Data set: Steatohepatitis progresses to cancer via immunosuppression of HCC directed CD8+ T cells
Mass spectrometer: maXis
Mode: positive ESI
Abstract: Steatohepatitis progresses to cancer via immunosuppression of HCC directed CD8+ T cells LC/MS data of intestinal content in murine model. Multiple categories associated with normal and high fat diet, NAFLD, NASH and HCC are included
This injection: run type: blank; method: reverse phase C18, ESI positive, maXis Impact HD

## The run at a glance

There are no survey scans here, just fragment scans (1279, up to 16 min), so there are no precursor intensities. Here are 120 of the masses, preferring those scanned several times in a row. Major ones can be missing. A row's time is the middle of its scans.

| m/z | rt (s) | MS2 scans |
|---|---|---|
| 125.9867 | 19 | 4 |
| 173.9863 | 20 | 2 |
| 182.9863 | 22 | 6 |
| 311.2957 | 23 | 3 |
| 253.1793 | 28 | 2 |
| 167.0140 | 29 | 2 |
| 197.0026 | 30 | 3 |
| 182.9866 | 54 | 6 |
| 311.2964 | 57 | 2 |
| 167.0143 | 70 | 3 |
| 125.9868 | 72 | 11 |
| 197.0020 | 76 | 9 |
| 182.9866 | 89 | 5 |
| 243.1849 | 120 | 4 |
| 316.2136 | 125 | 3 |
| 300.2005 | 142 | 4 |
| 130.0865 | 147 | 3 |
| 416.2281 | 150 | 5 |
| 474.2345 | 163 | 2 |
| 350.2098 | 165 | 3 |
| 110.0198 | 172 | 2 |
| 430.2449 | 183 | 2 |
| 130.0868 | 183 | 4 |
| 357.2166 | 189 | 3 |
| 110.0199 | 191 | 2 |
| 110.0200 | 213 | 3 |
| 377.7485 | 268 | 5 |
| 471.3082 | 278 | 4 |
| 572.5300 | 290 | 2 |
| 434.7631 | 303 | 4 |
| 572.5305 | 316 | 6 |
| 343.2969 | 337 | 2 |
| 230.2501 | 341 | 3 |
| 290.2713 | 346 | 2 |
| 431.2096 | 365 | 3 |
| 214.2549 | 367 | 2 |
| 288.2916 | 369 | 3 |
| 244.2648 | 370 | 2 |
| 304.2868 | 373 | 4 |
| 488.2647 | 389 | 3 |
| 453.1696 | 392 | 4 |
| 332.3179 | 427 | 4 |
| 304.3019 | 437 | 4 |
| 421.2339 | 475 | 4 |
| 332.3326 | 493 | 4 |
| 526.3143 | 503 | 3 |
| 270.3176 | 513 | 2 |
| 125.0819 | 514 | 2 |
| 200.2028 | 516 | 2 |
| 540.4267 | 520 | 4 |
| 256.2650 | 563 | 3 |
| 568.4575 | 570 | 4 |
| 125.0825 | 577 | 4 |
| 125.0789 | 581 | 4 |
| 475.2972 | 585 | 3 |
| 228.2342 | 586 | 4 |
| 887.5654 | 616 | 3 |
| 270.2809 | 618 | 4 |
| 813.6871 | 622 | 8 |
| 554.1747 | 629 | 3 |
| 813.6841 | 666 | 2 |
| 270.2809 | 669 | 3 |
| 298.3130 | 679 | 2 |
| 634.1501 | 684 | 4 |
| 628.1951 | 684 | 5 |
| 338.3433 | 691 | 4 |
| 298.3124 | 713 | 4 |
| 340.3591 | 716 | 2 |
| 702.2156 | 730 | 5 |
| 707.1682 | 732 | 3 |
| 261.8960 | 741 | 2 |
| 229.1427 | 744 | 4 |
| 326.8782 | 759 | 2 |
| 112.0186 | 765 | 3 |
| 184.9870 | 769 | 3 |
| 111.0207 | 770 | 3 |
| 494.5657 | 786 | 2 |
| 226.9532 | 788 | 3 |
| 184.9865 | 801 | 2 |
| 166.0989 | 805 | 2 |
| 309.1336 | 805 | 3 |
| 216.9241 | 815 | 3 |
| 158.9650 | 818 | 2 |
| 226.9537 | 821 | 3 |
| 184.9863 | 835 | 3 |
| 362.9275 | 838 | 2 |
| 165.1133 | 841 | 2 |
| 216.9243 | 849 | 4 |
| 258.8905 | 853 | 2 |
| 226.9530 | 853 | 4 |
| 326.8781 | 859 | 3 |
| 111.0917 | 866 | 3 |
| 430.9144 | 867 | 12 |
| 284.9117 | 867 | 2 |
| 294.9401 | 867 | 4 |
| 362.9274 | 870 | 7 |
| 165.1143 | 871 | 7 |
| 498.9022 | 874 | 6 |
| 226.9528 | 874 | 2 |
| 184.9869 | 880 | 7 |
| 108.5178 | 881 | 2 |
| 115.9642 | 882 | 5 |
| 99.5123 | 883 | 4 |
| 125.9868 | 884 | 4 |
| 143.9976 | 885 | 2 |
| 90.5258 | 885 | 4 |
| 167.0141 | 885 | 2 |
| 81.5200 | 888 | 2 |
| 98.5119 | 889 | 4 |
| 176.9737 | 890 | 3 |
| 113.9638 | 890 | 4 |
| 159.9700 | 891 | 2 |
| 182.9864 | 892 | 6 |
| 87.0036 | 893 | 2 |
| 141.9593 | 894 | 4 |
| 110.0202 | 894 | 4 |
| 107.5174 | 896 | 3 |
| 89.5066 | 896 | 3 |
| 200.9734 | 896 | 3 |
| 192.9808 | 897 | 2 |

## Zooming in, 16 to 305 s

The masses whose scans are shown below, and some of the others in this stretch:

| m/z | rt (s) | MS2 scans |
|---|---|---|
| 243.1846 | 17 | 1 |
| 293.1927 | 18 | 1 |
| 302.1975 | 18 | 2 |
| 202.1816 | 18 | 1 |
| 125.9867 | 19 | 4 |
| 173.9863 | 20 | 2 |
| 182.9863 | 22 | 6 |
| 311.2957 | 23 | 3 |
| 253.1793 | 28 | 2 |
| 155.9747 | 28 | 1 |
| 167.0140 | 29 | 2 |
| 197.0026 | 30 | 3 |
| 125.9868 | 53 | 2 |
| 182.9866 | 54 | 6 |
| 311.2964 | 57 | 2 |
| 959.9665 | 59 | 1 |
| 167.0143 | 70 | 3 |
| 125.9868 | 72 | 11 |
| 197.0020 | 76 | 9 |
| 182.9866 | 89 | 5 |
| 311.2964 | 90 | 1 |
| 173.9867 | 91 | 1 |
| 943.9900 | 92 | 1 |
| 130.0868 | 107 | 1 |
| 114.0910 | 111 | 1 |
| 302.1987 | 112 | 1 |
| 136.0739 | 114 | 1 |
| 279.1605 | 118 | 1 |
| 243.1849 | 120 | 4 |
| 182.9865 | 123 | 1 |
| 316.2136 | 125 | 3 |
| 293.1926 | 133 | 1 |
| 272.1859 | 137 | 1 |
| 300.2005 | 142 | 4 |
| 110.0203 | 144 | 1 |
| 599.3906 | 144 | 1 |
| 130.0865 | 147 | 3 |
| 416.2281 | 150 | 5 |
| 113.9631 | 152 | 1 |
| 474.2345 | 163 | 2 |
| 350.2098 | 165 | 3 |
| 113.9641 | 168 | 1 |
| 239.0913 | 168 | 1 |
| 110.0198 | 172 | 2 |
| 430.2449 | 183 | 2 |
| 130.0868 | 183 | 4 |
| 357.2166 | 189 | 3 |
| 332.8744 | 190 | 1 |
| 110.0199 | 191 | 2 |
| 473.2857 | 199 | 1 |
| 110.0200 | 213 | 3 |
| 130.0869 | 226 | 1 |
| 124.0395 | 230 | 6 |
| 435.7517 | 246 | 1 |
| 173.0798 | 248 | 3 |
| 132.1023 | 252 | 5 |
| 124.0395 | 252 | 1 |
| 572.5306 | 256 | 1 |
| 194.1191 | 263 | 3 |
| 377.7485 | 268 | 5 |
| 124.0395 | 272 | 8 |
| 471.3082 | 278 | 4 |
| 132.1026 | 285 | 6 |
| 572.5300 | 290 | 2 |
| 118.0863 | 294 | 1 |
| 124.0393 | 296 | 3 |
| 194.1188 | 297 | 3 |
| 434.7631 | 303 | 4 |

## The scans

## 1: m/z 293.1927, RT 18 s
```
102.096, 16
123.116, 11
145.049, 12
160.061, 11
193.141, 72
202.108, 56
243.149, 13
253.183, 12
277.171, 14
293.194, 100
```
Unassigned.

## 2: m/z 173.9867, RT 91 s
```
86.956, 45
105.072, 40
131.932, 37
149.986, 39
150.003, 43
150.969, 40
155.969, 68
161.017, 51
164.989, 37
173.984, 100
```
Best ion formula, uncertain: C5H4NO4S+. A better scan would help confirm this.

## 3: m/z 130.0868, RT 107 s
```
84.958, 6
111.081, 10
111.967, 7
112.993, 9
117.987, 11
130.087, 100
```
Best ion formula, uncertain: C6H12NO2+.

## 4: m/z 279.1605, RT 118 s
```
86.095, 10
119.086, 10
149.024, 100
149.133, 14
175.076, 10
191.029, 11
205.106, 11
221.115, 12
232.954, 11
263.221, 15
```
[M+H]+ of C16H22O4; a weak lead is Dibutyl phthalate, CCCCOC(=O)c1ccccc1C(=O)OCCCC or something close to it. Class: Benzene and substituted derivatives.
Ranked candidates for C16H22O4 [M+H]+:
  Dibutyl phthalate, CCCCOC(=O)c1ccccc1C(=O)OCCCC: 32%
  Butyl isobutyl phthalate, CCCCOC(=O)c1ccccc1C(=O)OCC(C)C: 5%
  other: 63%
Peak assignments:
  221.115: C13H17O3+ loss of C3H6O
  175.076: C11H11O2+
  149.133: C11H17+
  149.024: C8H5O3+
  119.086: C9H11+

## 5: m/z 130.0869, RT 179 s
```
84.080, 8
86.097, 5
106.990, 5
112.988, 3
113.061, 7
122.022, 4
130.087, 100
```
Composition C6H12NO2+; not identified further.
Peak assignments:
  130.087: C6H12NO2+ (precursor)
  113.061: C6H9O2+ loss of NH3
  86.097: C5H12N+ loss of CO2
  84.080: C5H10N+ loss of CH2O2

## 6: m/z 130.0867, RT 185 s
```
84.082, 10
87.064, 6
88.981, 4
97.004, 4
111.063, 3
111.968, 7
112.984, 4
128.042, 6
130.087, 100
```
C6H12NO2+; most likely C6H11NO2 as [M+H]+. No structure assigned.

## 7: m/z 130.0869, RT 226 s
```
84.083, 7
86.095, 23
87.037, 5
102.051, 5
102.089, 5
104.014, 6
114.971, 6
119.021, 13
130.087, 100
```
Best ion formula, uncertain: C6H12NO2+.

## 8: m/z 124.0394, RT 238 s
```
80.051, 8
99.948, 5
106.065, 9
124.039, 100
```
Composition C6H6NO2+; not identified further. A better scan would help confirm this.

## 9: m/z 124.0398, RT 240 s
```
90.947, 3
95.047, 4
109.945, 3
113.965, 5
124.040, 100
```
Composition C6H6NO2+; not identified further. A better scan would help confirm this.

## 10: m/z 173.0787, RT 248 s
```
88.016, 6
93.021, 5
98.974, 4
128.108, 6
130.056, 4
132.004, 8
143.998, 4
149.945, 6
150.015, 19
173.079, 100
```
Best ion formula, uncertain: C6H14NaO4+. The call may need more than this one scan.

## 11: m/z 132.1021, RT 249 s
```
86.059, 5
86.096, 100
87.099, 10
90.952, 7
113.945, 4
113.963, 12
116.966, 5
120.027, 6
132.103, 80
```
[M+H]+ of C6H13NO2; a weak lead is Leucine, CC(C)CC(N)C(=O)O or something close to it. Class: Carboxylic acids and derivatives. A better scan would help confirm this.
Peak assignments:
  132.103: C6H14NO2+ (precursor)
  86.096: C5H12N+ loss of CH2O2
  86.059: C4H8NO+ loss of C2H6O

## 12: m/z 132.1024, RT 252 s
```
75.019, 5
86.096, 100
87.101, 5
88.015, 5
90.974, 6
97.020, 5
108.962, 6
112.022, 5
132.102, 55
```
[M+H]+ of C6H13NO2; a weak lead is Leucine, CC(C)CC(N)C(=O)O or something close to it. Class: Carboxylic acids and derivatives. A better scan would help confirm this.
Peak assignments:
  132.102: C6H14NO2+ (precursor)
  86.096: C5H12N+ loss of CH2O2

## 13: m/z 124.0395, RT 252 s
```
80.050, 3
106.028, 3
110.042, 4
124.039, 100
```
C6H6NO2+; most likely C6H5NO2 as [M+H]+. No structure assigned.
Ranked candidates for C6H5NO2 [M+H]+:
  nicotinic acid, O=C(O)c1cccnc1: 32%
  Isonicotinic acid, O=C(O)c1ccncc1: 6%
  2-hydroxy-4-iminocyclohexa-2,5-dien-1-one, N=C1C=CC(=O)C(O)=C1: 5%
  other: 57%
Peak assignments:
  124.039: C6H6NO2+ (precursor)
  106.028: C6H4NO+ loss of H2O
  80.050: C5H6N+ loss of CO2

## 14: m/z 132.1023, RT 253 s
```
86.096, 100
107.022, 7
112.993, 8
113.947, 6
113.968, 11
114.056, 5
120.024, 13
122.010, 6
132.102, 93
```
C6H14NO2+; most likely C6H13NO2 as [M+H]+. No structure assigned. Class: Carboxylic acids and derivatives. A better scan would help confirm this.
Ranked candidates for C6H13NO2 [M+H]+:
  Leucine, CC(C)CC(N)C(=O)O: 41%
  Isoleucine, CCC(C)C(N)C(=O)O: 9%
  other: 50%
Peak assignments:
  132.102: C6H14NO2+ (precursor)
  86.096: C5H12N+ loss of CH2O2

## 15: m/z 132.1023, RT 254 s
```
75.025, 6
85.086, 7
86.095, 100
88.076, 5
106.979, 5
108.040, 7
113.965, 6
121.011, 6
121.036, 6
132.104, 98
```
Small ions: 86.095 C5H12N+. Often a marker: 86.095 (leucine or isoleucine immonium); isomers are possible. Formula candidates: C6H14NO2+, score 0.40.

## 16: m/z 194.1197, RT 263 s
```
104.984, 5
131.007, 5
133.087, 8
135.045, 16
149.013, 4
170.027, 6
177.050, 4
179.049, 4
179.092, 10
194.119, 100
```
Best ion formula, uncertain: C11H16NO2+. A better scan would help confirm this.

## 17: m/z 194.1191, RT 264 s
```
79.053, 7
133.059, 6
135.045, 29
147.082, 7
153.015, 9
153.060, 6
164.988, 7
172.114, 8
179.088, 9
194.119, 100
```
Best ion formula, uncertain: C11H16NO2+. A better scan would help confirm this.

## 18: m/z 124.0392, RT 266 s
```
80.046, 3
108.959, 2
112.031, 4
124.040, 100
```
Composition C6H6NO2+; not identified further. A better scan would help confirm this.

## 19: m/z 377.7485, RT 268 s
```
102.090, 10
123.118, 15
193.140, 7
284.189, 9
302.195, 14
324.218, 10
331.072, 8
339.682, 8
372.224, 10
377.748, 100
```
Small ions: 123.118 C9H15+.

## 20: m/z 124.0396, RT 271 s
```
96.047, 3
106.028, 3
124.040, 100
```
C6H6NO2+; most likely C6H5NO2 as [M+H]+. No structure assigned. A better scan would help confirm this.
Ranked candidates for C6H5NO2 [M+H]+:
  Picolinic acid, O=C(O)c1ccccn1: 34%
  4H-furo[3,2-b]pyrrol-3-ol, Oc1coc2cc[nH]c12: 3%
  other: 63%
Peak assignments:
  124.040: C6H6NO2+ (precursor)
  106.028: C6H4NO+ loss of H2O

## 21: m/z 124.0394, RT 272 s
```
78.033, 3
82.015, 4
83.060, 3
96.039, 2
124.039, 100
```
Composition C6H6NO2+; not identified further. A better scan would help confirm this.

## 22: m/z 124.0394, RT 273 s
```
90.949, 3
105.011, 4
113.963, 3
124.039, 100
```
Best ion formula, uncertain: C6H6NO2+. A better scan would help confirm this.

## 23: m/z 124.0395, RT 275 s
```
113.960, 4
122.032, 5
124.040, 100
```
Composition C6H6NO2+; not identified further. A better scan would help confirm this.

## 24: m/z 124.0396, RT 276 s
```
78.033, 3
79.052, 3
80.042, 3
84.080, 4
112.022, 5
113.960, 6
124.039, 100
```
Composition C6H6NO2+; not identified further. A better scan would help confirm this.

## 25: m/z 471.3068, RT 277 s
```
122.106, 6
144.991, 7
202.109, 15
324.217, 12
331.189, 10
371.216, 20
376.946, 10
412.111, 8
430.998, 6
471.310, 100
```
Best ion formula, uncertain: C29H43O5+. A better scan would help confirm this.

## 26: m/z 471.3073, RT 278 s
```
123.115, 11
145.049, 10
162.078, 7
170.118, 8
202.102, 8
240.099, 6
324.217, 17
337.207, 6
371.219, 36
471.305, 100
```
Best ion formula, uncertain: C29H43O5+. A better scan would help confirm this.

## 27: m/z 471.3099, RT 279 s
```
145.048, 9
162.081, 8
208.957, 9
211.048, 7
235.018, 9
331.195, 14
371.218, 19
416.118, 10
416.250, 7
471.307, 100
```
Best ion formula, uncertain: C29H43O5+. A better scan would help confirm this.

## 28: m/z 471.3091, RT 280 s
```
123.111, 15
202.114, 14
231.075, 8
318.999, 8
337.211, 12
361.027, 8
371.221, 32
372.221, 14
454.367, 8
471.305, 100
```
Best ion formula, uncertain: C29H43O5+. A better scan would help confirm this.

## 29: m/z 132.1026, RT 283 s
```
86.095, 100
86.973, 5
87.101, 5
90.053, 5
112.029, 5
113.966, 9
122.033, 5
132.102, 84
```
[M+H]+ of C6H13NO2; a weak lead is Leucine, CC(C)CC(N)C(=O)O or something close to it. Class: Carboxylic acids and derivatives.
Peak assignments:
  132.102: C6H14NO2+ (precursor)
  90.053: C3H8NO2+ loss of C3H6
  86.095: C5H12N+ loss of CH2O2

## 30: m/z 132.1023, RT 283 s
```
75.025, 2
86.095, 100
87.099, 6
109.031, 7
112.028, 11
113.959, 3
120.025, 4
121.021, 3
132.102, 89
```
[M+H]+ of C6H13NO2; a weak lead is Leucine, CC(C)CC(N)C(=O)O or something close to it. Class: Carboxylic acids and derivatives. A better scan would help confirm this.
Peak assignments:
  132.102: C6H14NO2+ (precursor)
  86.095: C5H12N+ loss of CH2O2

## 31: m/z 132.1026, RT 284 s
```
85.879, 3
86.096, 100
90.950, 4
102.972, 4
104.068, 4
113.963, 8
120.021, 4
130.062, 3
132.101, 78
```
[M+H]+ of C6H13NO2; a weak lead is Leucine, CC(C)CC(N)C(=O)O or something close to it. Class: Carboxylic acids and derivatives. A better scan would help confirm this.
Peak assignments:
  132.101: C6H14NO2+ (precursor)
  86.096: C5H12N+ loss of CH2O2

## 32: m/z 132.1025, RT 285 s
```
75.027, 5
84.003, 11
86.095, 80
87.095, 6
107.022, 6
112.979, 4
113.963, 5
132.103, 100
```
[M+H]+ of C6H13NO2; a weak lead is Leucine, CC(C)CC(N)C(=O)O or something close to it. Class: Carboxylic acids and derivatives.
Peak assignments:
  132.103: C6H14NO2+ (precursor)
  86.095: C5H12N+ loss of CH2O2

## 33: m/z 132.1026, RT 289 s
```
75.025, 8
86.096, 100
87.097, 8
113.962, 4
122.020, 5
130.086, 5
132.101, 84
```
[M+H]+ of C6H13NO2; a weak lead is Leucine, CC(C)CC(N)C(=O)O or something close to it. Class: Carboxylic acids and derivatives.
Peak assignments:
  132.101: C6H14NO2+ (precursor)
  86.096: C5H12N+ loss of CH2O2

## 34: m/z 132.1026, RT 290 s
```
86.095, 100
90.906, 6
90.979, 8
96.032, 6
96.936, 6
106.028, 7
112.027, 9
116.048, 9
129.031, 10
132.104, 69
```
Small ions: 86.095 C5H12N+. Often a marker: 86.095 (leucine or isoleucine immonium); isomers are possible. Formula candidates: C6H14NO2+, score 0.28.

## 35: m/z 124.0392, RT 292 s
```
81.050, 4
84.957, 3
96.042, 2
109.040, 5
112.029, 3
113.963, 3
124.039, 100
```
Best ion formula, uncertain: C6H6NO2+.

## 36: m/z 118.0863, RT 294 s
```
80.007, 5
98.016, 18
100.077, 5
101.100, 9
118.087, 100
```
Best ion formula, uncertain: C5H12NO2+.

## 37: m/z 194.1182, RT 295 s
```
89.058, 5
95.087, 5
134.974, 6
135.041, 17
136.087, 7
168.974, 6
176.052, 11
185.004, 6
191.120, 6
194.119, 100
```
Composition C11H16NO2+; not identified further. A better scan would help confirm this.

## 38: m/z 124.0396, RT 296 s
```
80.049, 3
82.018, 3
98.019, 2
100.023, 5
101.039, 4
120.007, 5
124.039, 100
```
Composition C6H6NO2+; not identified further. A better scan would help confirm this.

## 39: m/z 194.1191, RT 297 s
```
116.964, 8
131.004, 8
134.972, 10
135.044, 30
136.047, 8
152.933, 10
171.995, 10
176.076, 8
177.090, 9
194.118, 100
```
Composition C11H16NO2+; not identified further. A better scan would help confirm this.

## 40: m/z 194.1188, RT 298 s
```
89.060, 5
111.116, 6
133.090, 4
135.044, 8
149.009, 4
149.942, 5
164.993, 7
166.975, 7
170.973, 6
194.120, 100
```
Composition C11H16NO2+; not identified further. A better scan would help confirm this.

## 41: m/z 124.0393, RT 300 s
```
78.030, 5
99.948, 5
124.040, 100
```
Composition C6H6NO2+; not identified further. A better scan would help confirm this.

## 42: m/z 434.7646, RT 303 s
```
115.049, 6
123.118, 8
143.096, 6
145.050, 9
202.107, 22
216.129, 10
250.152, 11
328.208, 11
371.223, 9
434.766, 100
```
Small ions: 123.118 C9H15+, 115.049 C4H7N2O2+.

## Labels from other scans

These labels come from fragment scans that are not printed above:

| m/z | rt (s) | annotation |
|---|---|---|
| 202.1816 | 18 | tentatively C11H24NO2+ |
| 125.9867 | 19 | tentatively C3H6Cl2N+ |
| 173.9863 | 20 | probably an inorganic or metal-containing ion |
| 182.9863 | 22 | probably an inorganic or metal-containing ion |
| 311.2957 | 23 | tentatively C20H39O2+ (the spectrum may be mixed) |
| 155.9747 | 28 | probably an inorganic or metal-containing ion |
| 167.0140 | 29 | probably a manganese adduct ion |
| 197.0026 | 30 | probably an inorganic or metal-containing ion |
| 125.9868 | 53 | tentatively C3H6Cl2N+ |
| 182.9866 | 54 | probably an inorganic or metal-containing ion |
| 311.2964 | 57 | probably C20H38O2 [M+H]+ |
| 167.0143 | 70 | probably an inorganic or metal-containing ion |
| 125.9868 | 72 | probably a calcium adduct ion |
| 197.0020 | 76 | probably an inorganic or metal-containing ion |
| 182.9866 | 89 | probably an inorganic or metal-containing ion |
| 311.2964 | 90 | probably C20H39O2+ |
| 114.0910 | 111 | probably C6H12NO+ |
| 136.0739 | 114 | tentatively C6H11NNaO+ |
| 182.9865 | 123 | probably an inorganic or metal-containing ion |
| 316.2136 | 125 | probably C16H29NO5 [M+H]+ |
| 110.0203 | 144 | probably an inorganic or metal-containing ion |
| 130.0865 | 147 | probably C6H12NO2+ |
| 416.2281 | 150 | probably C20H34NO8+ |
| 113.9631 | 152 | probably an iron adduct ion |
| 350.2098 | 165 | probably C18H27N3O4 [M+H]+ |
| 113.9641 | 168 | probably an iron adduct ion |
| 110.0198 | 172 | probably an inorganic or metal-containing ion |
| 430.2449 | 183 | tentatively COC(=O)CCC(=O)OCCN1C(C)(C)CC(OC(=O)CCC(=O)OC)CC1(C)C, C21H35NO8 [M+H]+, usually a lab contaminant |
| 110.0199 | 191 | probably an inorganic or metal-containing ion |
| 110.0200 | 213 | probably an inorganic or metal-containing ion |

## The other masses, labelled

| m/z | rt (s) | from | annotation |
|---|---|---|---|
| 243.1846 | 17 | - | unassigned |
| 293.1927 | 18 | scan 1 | unassigned |
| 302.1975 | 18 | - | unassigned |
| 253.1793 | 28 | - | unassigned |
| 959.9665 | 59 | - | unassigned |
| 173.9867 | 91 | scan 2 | tentatively C5H4NO4S+ |
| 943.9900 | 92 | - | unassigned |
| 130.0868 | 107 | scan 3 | tentatively C6H12NO2+ |
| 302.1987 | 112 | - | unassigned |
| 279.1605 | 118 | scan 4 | tentatively Dibutyl phthalate or an isomer, C16H22O4 [M+H]+, usually a lab contaminant |
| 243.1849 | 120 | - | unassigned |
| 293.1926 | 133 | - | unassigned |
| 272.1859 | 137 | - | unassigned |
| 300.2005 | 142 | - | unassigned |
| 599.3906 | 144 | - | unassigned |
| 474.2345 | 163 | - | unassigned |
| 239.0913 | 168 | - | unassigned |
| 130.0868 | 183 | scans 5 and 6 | probably C6H11NO2 [M+H]+ |
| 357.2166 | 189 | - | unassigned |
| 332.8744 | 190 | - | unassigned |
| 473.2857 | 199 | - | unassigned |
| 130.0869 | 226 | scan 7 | tentatively C6H12NO2+ |
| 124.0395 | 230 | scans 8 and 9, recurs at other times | probably C6H6NO2+ (perhaps background, or a peak's tail) |
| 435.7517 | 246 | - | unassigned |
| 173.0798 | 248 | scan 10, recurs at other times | tentatively C6H14NaO4+ (perhaps background, or a peak's tail) |
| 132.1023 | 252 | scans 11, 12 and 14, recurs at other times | tentatively Leucine or an isomer, C6H13NO2 [M+H]+ (perhaps background, or a peak's tail) |
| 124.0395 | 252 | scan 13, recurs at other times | probably C6H5NO2 [M+H]+ (perhaps background, or a peak's tail) |
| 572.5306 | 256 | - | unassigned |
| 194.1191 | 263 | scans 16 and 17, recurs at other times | tentatively C11H16NO2+ (perhaps background, or a peak's tail) |
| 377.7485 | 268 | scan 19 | unassigned |
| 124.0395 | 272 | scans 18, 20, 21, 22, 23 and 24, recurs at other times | probably C6H5NO2 [M+H]+ (perhaps background, or a peak's tail) |
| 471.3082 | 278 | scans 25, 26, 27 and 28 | tentatively C29H43O5+ |
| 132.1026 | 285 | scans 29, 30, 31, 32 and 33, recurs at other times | tentatively Leucine or an isomer, C6H13NO2 [M+H]+ (perhaps background, or a peak's tail) |
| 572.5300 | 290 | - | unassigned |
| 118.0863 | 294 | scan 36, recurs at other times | tentatively C5H12NO2+ (perhaps background, or a peak's tail) |
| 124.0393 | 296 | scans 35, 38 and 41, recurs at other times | tentatively C6H6NO2+ (perhaps background, or a peak's tail) |
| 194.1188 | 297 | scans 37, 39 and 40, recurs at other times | probably C11H16NO2+ (perhaps background, or a peak's tail) |
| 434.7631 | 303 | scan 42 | unassigned |